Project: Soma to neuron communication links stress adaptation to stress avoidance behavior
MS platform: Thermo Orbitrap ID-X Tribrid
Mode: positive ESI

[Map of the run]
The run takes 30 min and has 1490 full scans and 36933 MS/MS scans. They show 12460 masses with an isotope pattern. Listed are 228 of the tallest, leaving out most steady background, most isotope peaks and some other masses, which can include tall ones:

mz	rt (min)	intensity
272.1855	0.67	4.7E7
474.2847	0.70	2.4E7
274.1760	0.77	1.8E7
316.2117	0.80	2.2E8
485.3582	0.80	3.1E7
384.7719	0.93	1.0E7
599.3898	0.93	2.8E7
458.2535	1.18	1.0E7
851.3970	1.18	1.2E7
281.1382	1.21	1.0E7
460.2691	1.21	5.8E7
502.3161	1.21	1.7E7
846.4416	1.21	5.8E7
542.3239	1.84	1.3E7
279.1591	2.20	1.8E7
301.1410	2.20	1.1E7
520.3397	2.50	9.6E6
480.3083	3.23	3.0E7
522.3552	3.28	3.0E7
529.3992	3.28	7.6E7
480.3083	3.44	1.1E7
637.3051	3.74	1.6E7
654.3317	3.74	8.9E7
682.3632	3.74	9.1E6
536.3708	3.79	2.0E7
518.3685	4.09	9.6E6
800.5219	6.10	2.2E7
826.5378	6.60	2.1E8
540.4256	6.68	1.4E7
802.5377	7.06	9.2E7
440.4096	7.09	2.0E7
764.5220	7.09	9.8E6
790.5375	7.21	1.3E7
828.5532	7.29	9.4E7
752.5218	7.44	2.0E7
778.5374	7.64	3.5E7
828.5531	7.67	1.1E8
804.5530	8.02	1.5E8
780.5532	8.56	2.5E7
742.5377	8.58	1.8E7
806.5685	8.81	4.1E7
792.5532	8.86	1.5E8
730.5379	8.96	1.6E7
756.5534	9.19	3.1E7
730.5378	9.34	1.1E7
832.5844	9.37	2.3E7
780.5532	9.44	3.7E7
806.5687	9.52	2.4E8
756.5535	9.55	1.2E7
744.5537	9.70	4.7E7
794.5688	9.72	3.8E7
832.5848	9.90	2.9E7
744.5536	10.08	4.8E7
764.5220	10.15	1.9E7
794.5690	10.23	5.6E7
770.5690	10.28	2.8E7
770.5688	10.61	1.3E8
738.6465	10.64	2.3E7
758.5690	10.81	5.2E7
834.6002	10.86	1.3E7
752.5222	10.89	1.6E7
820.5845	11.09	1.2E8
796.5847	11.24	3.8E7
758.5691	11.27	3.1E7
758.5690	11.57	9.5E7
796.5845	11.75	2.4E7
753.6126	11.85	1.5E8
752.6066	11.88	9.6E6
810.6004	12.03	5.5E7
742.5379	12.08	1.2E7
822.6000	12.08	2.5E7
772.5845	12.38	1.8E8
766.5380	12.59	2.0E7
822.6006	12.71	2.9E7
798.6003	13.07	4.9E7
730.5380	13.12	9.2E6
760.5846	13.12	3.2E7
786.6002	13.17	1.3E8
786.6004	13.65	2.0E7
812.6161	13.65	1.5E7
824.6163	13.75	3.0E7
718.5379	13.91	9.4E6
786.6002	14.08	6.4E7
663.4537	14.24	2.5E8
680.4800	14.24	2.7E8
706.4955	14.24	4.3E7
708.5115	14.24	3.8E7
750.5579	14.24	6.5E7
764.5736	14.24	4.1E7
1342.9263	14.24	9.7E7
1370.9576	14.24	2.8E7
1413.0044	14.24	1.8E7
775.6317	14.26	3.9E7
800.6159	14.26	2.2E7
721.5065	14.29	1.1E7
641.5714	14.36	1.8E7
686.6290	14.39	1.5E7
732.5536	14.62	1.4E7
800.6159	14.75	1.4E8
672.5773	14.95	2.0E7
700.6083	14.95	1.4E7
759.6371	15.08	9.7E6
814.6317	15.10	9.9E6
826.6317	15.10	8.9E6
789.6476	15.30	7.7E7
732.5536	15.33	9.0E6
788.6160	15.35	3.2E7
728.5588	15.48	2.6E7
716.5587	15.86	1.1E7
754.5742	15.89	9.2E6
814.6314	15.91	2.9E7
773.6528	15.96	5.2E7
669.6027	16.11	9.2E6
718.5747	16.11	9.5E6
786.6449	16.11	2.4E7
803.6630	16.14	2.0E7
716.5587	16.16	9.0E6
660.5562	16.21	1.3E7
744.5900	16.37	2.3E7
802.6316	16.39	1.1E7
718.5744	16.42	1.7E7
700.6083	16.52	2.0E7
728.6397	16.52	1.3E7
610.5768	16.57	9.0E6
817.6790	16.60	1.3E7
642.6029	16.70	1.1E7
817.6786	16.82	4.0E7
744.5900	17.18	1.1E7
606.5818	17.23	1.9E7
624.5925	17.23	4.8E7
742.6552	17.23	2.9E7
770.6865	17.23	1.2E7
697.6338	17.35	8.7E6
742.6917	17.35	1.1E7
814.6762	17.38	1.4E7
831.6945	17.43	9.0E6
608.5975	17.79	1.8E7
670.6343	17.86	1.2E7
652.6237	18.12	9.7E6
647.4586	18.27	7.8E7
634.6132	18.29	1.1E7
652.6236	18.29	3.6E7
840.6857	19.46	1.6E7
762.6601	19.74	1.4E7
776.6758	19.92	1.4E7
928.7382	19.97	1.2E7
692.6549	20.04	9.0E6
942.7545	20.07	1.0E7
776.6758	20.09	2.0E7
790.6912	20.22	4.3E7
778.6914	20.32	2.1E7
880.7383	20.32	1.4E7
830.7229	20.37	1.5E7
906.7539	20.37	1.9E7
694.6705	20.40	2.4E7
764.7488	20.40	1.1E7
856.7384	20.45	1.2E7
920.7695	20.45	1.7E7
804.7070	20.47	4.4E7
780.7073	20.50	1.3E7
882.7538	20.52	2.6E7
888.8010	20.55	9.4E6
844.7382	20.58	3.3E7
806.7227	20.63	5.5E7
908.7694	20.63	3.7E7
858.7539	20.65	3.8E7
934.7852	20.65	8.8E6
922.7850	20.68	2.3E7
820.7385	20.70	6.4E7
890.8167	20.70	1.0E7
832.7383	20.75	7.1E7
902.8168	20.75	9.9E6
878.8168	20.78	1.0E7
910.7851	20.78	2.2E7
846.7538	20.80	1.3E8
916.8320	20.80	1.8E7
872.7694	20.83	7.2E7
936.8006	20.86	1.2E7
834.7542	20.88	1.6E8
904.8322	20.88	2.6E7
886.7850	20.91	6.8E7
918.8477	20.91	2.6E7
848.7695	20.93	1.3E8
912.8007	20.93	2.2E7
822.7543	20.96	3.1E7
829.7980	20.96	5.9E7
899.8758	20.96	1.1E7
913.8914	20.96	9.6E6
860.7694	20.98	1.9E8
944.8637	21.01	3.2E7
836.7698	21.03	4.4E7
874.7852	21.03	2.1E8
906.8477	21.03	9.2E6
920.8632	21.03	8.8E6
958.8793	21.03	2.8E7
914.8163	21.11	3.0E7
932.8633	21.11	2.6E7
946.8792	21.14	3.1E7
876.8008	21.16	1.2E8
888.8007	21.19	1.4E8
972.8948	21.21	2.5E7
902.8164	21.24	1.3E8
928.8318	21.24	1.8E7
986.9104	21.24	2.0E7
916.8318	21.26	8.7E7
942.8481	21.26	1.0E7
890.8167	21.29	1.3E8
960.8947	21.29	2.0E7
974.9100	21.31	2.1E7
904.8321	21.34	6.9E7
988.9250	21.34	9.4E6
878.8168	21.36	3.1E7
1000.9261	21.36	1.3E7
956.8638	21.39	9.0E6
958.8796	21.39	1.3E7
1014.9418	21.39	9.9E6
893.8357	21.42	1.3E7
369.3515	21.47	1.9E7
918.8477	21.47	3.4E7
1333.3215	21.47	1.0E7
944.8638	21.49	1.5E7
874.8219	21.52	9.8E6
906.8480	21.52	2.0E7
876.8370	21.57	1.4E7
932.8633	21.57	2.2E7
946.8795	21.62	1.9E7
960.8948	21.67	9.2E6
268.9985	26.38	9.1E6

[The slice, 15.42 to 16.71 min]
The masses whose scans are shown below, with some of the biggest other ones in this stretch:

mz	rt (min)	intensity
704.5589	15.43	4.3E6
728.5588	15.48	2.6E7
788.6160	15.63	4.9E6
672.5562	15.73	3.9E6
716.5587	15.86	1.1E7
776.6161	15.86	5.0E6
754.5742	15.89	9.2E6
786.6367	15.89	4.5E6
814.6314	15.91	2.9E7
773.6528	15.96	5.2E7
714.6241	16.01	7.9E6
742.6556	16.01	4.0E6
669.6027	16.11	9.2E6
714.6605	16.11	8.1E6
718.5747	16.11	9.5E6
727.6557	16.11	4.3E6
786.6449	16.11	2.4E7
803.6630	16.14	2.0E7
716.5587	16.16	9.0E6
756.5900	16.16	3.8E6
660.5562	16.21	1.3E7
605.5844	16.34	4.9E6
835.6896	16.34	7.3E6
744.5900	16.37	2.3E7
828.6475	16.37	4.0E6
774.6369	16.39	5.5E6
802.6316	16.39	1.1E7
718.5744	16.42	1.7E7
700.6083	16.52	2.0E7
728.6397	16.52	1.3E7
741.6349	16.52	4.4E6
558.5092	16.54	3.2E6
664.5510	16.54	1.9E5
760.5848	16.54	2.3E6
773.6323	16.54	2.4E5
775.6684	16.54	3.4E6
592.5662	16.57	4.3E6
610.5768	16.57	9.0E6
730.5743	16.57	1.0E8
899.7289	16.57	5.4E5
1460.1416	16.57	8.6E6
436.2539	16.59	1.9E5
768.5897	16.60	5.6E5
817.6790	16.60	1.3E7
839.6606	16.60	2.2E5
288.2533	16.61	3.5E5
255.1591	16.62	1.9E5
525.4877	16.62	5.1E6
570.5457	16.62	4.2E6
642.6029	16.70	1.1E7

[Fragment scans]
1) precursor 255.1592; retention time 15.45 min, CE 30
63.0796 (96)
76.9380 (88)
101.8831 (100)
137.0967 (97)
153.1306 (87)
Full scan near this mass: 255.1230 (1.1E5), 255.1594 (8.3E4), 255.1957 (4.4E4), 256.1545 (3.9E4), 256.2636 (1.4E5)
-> Tentative composition C14H23O4+. This scan alone may not settle the call. Some main peaks are unassigned, so the spectrum may be mixed. The spectrum may be mixed.

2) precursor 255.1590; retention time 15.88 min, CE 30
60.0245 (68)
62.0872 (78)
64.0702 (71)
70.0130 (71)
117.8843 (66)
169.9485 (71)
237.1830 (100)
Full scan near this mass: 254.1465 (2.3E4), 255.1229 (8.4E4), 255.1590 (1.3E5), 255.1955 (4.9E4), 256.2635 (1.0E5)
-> Tentative composition C14H23O4+. This scan alone may not settle the call. Some main peaks are unassigned, so the spectrum may be mixed. The spectrum may be mixed.

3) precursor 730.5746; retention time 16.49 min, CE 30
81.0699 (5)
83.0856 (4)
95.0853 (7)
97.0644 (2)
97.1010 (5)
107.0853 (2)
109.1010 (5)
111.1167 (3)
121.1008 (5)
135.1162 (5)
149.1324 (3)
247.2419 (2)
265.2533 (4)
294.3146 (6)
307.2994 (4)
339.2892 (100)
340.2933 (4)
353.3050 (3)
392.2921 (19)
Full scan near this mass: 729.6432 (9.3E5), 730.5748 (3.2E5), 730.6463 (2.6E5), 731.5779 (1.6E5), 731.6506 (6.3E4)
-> The ion is C41H81NO7P+. Likely class: Glycerophospholipids.
Peak formulas, by exact mass:
m/z 81.0699 C6H9+
m/z 83.0856 C6H11+
m/z 95.0853 C7H11+
m/z 97.1010 C7H13+
m/z 109.1010 C8H13+
m/z 121.1008 C9H13+
m/z 135.1162 C10H15+
m/z 294.3146 C20H40N+
m/z 307.2994 C21H39O+
m/z 339.2892 C21H39O3+
m/z 392.2921 C20H43NO4P+

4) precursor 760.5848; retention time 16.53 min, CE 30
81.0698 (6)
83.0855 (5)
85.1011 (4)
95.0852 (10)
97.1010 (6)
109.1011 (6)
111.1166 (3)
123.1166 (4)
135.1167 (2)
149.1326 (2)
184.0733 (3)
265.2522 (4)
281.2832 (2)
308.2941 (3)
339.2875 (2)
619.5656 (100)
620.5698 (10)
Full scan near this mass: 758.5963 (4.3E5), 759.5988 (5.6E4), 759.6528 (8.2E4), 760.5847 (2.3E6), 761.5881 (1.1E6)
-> Lipid: PE 37:1 (C42H82NO8P, [M+H]+). Only the total of carbons and double bonds is known.
Peak formulas, by exact mass:
m/z 81.0698 C6H9+
m/z 83.0855 C6H11+
m/z 95.0852 C7H11+
m/z 97.1010 C7H13+
m/z 109.1011 C8H13+
m/z 619.5656 C40H75O4+

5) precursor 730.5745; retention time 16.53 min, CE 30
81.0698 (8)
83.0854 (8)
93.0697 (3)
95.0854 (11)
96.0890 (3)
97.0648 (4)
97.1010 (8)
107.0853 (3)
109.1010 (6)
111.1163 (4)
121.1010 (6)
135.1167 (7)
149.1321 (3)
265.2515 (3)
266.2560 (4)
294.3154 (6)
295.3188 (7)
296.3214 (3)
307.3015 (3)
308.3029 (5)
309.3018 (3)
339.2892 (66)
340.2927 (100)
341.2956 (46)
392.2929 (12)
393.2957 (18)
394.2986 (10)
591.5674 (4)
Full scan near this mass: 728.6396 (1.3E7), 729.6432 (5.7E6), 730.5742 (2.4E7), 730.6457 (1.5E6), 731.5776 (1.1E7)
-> The ion is C41H81NO7P+.
Peak formulas, by exact mass:
m/z 81.0698 C6H9+
m/z 83.0854 C6H11+
m/z 95.0854 C7H11+
m/z 97.1010 C7H13+
m/z 109.1010 C8H13+
m/z 121.1010 C9H13+
m/z 135.1167 C10H15+
m/z 294.3154 C20H40N+
m/z 339.2892 C21H39O3+
m/z 392.2929 C20H43NO4P+

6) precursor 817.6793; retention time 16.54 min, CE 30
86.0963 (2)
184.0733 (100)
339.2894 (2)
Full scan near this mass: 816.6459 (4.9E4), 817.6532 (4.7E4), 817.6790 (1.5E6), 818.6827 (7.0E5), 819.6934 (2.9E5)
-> Tentative composition C46H94N2O7P+. This ion alone may not settle the call.
Peak formulas, by exact mass:
m/z 184.0733 C5H15NO4P+

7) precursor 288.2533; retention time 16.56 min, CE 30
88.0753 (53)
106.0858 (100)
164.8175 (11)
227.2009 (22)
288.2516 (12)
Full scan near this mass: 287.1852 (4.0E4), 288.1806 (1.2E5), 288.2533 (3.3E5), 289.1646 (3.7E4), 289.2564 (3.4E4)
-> [M+H]+ of C16H33NO3: Lauryl diethanolamide, CCCCCCCCCCCC(=O)N(CCO)CCO, or an isomer much like it.
Peak formulas, by exact mass:
m/z 88.0753 C4H10NO+
m/z 106.0858 C4H12NO2+
m/z 227.2009 C14H27O2+ (C2H7NO lost)
m/z 288.2516 precursor
Ranked candidates for C16H33NO3 [M+H]+:
16% Lauryl diethanolamide, CCCCCCCCCCCC(=O)N(CCO)CCO
84% other

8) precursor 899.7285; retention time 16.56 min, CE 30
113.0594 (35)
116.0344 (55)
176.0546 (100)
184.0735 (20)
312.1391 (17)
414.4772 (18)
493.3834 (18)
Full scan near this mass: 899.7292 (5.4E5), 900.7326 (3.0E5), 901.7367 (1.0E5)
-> Small ions: 116.0344 C4H6NO3+, 113.0594 C6H9O2+. No formula scored well. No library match.

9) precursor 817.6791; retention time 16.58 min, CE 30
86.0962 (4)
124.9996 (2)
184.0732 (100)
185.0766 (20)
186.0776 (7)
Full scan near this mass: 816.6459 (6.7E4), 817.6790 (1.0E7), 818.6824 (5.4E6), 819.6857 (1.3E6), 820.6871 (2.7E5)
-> Tentative composition C46H94N2O7P+. This ion alone may not settle the call.
Peak formulas, by exact mass:
m/z 184.0732 C5H15NO4P+

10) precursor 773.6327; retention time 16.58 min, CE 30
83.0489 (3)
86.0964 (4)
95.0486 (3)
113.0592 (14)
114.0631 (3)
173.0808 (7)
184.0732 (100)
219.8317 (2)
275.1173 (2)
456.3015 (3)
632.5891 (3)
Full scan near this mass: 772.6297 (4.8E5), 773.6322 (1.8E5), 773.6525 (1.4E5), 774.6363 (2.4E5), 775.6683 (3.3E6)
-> Small ions: 173.0808 C8H13O4+, 113.0592 C6H9O2+. No formula scored well. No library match.

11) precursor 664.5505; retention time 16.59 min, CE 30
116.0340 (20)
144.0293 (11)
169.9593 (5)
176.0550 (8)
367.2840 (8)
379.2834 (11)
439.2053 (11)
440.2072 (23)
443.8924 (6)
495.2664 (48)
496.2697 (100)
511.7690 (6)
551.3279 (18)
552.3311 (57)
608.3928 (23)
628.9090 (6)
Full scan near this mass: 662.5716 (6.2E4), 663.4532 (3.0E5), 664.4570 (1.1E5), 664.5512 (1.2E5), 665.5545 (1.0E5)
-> Small ions: 144.0293 C5H6NO4+, 116.0340 C4H6NO3+. No formula scored well. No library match.

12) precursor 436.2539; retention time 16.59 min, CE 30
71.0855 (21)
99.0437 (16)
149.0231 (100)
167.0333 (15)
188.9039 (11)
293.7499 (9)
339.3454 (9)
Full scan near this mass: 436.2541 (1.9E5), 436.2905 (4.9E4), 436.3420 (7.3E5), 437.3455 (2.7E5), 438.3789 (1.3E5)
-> Small ions: 99.0437 C5H7O2+, 71.0855 C5H11+. No formula scored well. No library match. The spectrum may be mixed.

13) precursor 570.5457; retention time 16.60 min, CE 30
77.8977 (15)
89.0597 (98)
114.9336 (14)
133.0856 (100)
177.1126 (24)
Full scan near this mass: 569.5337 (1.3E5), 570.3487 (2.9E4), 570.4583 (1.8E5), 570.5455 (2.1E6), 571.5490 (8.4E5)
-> Tentative composition C35H72NO4+. This scan alone may not settle the call.

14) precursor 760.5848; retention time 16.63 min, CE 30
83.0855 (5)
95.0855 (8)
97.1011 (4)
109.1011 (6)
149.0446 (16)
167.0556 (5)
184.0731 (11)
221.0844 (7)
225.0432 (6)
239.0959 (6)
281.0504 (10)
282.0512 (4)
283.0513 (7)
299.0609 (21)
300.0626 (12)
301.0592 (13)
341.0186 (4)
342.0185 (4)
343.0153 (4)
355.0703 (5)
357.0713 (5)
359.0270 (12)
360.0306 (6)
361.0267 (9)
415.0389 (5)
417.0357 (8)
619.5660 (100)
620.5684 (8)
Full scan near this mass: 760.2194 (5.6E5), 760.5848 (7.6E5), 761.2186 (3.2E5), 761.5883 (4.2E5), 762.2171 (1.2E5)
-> The ion is C42H83NO8P+.
Peak formulas, by exact mass:
m/z 83.0855 C6H11+
m/z 95.0855 C7H11+
m/z 97.1011 C7H13+
m/z 109.1011 C8H13+
m/z 149.0446 C5H9O5+
m/z 184.0731 C5H15NO4P+
m/z 619.5660 C40H75O4+

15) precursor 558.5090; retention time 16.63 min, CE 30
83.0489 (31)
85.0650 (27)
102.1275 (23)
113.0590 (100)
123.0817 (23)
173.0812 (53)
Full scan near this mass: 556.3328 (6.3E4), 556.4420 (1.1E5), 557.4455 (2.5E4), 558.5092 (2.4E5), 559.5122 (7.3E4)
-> The ion is C33H68NO5+.
Peak formulas, by exact mass:
m/z 83.0489 C5H7O+
m/z 85.0650 C5H9O+
m/z 113.0590 C6H9O2+
m/z 173.0812 C8H13O4+

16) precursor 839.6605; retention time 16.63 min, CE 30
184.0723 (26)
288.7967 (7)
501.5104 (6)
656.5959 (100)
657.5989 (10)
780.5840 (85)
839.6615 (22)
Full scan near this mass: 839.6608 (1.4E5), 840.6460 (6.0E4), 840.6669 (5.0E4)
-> Probably SM 41:1;O3, C46H93N2O7P, as [M+Na]+.
Peak formulas, by exact mass:
m/z 501.5104 C32H66N2Na+
m/z 839.6615 precursor

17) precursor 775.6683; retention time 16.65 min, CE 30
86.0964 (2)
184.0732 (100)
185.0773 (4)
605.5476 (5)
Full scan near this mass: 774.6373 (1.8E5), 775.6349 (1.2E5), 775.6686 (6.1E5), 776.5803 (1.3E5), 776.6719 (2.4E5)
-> Level 3: SM 39:0;O2 | C44H91N2O6P | [M+H]+.
Peak formulas, by exact mass:
m/z 184.0732 C5H15NO4P+

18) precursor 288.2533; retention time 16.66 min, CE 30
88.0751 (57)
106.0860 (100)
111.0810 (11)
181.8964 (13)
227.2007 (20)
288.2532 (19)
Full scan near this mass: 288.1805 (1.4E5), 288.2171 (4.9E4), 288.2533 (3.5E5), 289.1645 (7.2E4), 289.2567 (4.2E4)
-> [M+H]+ of C16H33NO3: Lauryl diethanolamide, CCCCCCCCCCCC(=O)N(CCO)CCO, or an isomer much like it.
Peak formulas, by exact mass:
m/z 88.0751 C4H10NO+
m/z 106.0860 C4H12NO2+
m/z 111.0810 C7H11O+
m/z 227.2007 C14H27O2+ (C2H7NO lost)
m/z 288.2532 precursor
Ranked candidates for C16H33NO3 [M+H]+:
16% Lauryl diethanolamide, CCCCCCCCCCCC(=O)N(CCO)CCO
84% other

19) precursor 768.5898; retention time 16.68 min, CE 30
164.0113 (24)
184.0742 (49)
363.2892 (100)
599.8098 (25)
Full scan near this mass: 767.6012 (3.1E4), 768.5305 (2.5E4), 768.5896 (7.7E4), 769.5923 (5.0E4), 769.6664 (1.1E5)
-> The ion is C44H83NO7P+. Likely class: Glycerophospholipids.
Peak formulas, by exact mass:
m/z 164.0113 C4H7NO4P+
m/z 363.2892 C23H39O3+

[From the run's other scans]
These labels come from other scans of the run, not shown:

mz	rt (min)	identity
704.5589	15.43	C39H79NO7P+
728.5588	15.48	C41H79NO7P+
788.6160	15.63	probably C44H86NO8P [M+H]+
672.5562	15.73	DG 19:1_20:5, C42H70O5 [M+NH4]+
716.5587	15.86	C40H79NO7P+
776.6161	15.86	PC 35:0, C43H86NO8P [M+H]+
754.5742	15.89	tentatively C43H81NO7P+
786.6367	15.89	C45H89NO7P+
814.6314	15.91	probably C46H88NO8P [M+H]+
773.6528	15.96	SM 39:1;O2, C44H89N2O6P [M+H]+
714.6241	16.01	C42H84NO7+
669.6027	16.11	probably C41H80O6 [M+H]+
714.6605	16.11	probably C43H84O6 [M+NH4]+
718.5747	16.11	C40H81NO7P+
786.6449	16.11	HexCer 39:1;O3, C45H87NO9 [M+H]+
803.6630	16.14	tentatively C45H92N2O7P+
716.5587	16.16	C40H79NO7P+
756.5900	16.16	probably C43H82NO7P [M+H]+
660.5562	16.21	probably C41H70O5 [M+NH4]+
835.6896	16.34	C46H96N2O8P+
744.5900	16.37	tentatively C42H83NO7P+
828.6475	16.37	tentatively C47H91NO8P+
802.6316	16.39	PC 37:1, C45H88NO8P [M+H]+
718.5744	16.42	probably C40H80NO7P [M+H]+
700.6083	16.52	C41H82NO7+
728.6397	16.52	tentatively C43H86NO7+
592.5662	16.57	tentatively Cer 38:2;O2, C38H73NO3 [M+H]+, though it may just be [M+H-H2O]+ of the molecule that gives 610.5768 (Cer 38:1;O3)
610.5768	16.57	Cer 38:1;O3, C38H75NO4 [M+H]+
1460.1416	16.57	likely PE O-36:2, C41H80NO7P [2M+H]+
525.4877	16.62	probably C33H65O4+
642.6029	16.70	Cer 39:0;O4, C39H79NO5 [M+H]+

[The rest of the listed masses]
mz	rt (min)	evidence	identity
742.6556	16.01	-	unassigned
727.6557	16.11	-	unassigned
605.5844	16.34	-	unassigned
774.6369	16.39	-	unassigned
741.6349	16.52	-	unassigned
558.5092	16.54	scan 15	C33H68NO5+
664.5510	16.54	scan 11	unassigned
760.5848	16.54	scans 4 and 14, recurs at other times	PE 37:1, C42H82NO8P [M+H]+ (perhaps background, or a peak's tail)
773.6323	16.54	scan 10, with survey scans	probably an isotope peak of 772.6298
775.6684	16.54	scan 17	SM 39:0;O2, C44H91N2O6P [M+H]+
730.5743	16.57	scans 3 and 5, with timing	probably [M+H]+ of the molecule that gives 1460.1416 (likely PE O-36:2)
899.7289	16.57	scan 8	unassigned
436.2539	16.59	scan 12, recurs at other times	unassigned (perhaps background, or a peak's tail)
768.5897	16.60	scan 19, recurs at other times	C44H83NO7P+ (perhaps background, or a peak's tail)
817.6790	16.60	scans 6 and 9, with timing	probably [M+H]+ of the molecule that gives 839.6606 (likely SM 41:1;O3)
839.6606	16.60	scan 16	likely SM 41:1;O3, C46H93N2O7P [M+Na]+
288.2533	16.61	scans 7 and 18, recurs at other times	Lauryl diethanolamide or an isomer, C16H33NO3 [M+H]+, usually a lab contaminant (perhaps background, or a peak's tail)
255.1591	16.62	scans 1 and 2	tentatively C14H23O4+ (the spectrum may be mixed)
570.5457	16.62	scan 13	tentatively C35H72NO4+

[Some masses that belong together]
- At 16.57 min, 2 masses probably come from one molecule, likely PE O-36:2 (C41H80NO7P): 1460.1416 [2M+H]+ and 730.5743 [M+H]+.
- At 16.60 min, 2 masses probably come from one molecule, likely SM 41:1;O3 (C46H93N2O7P): 839.6606 [M+Na]+ and 817.6790 [M+H]+.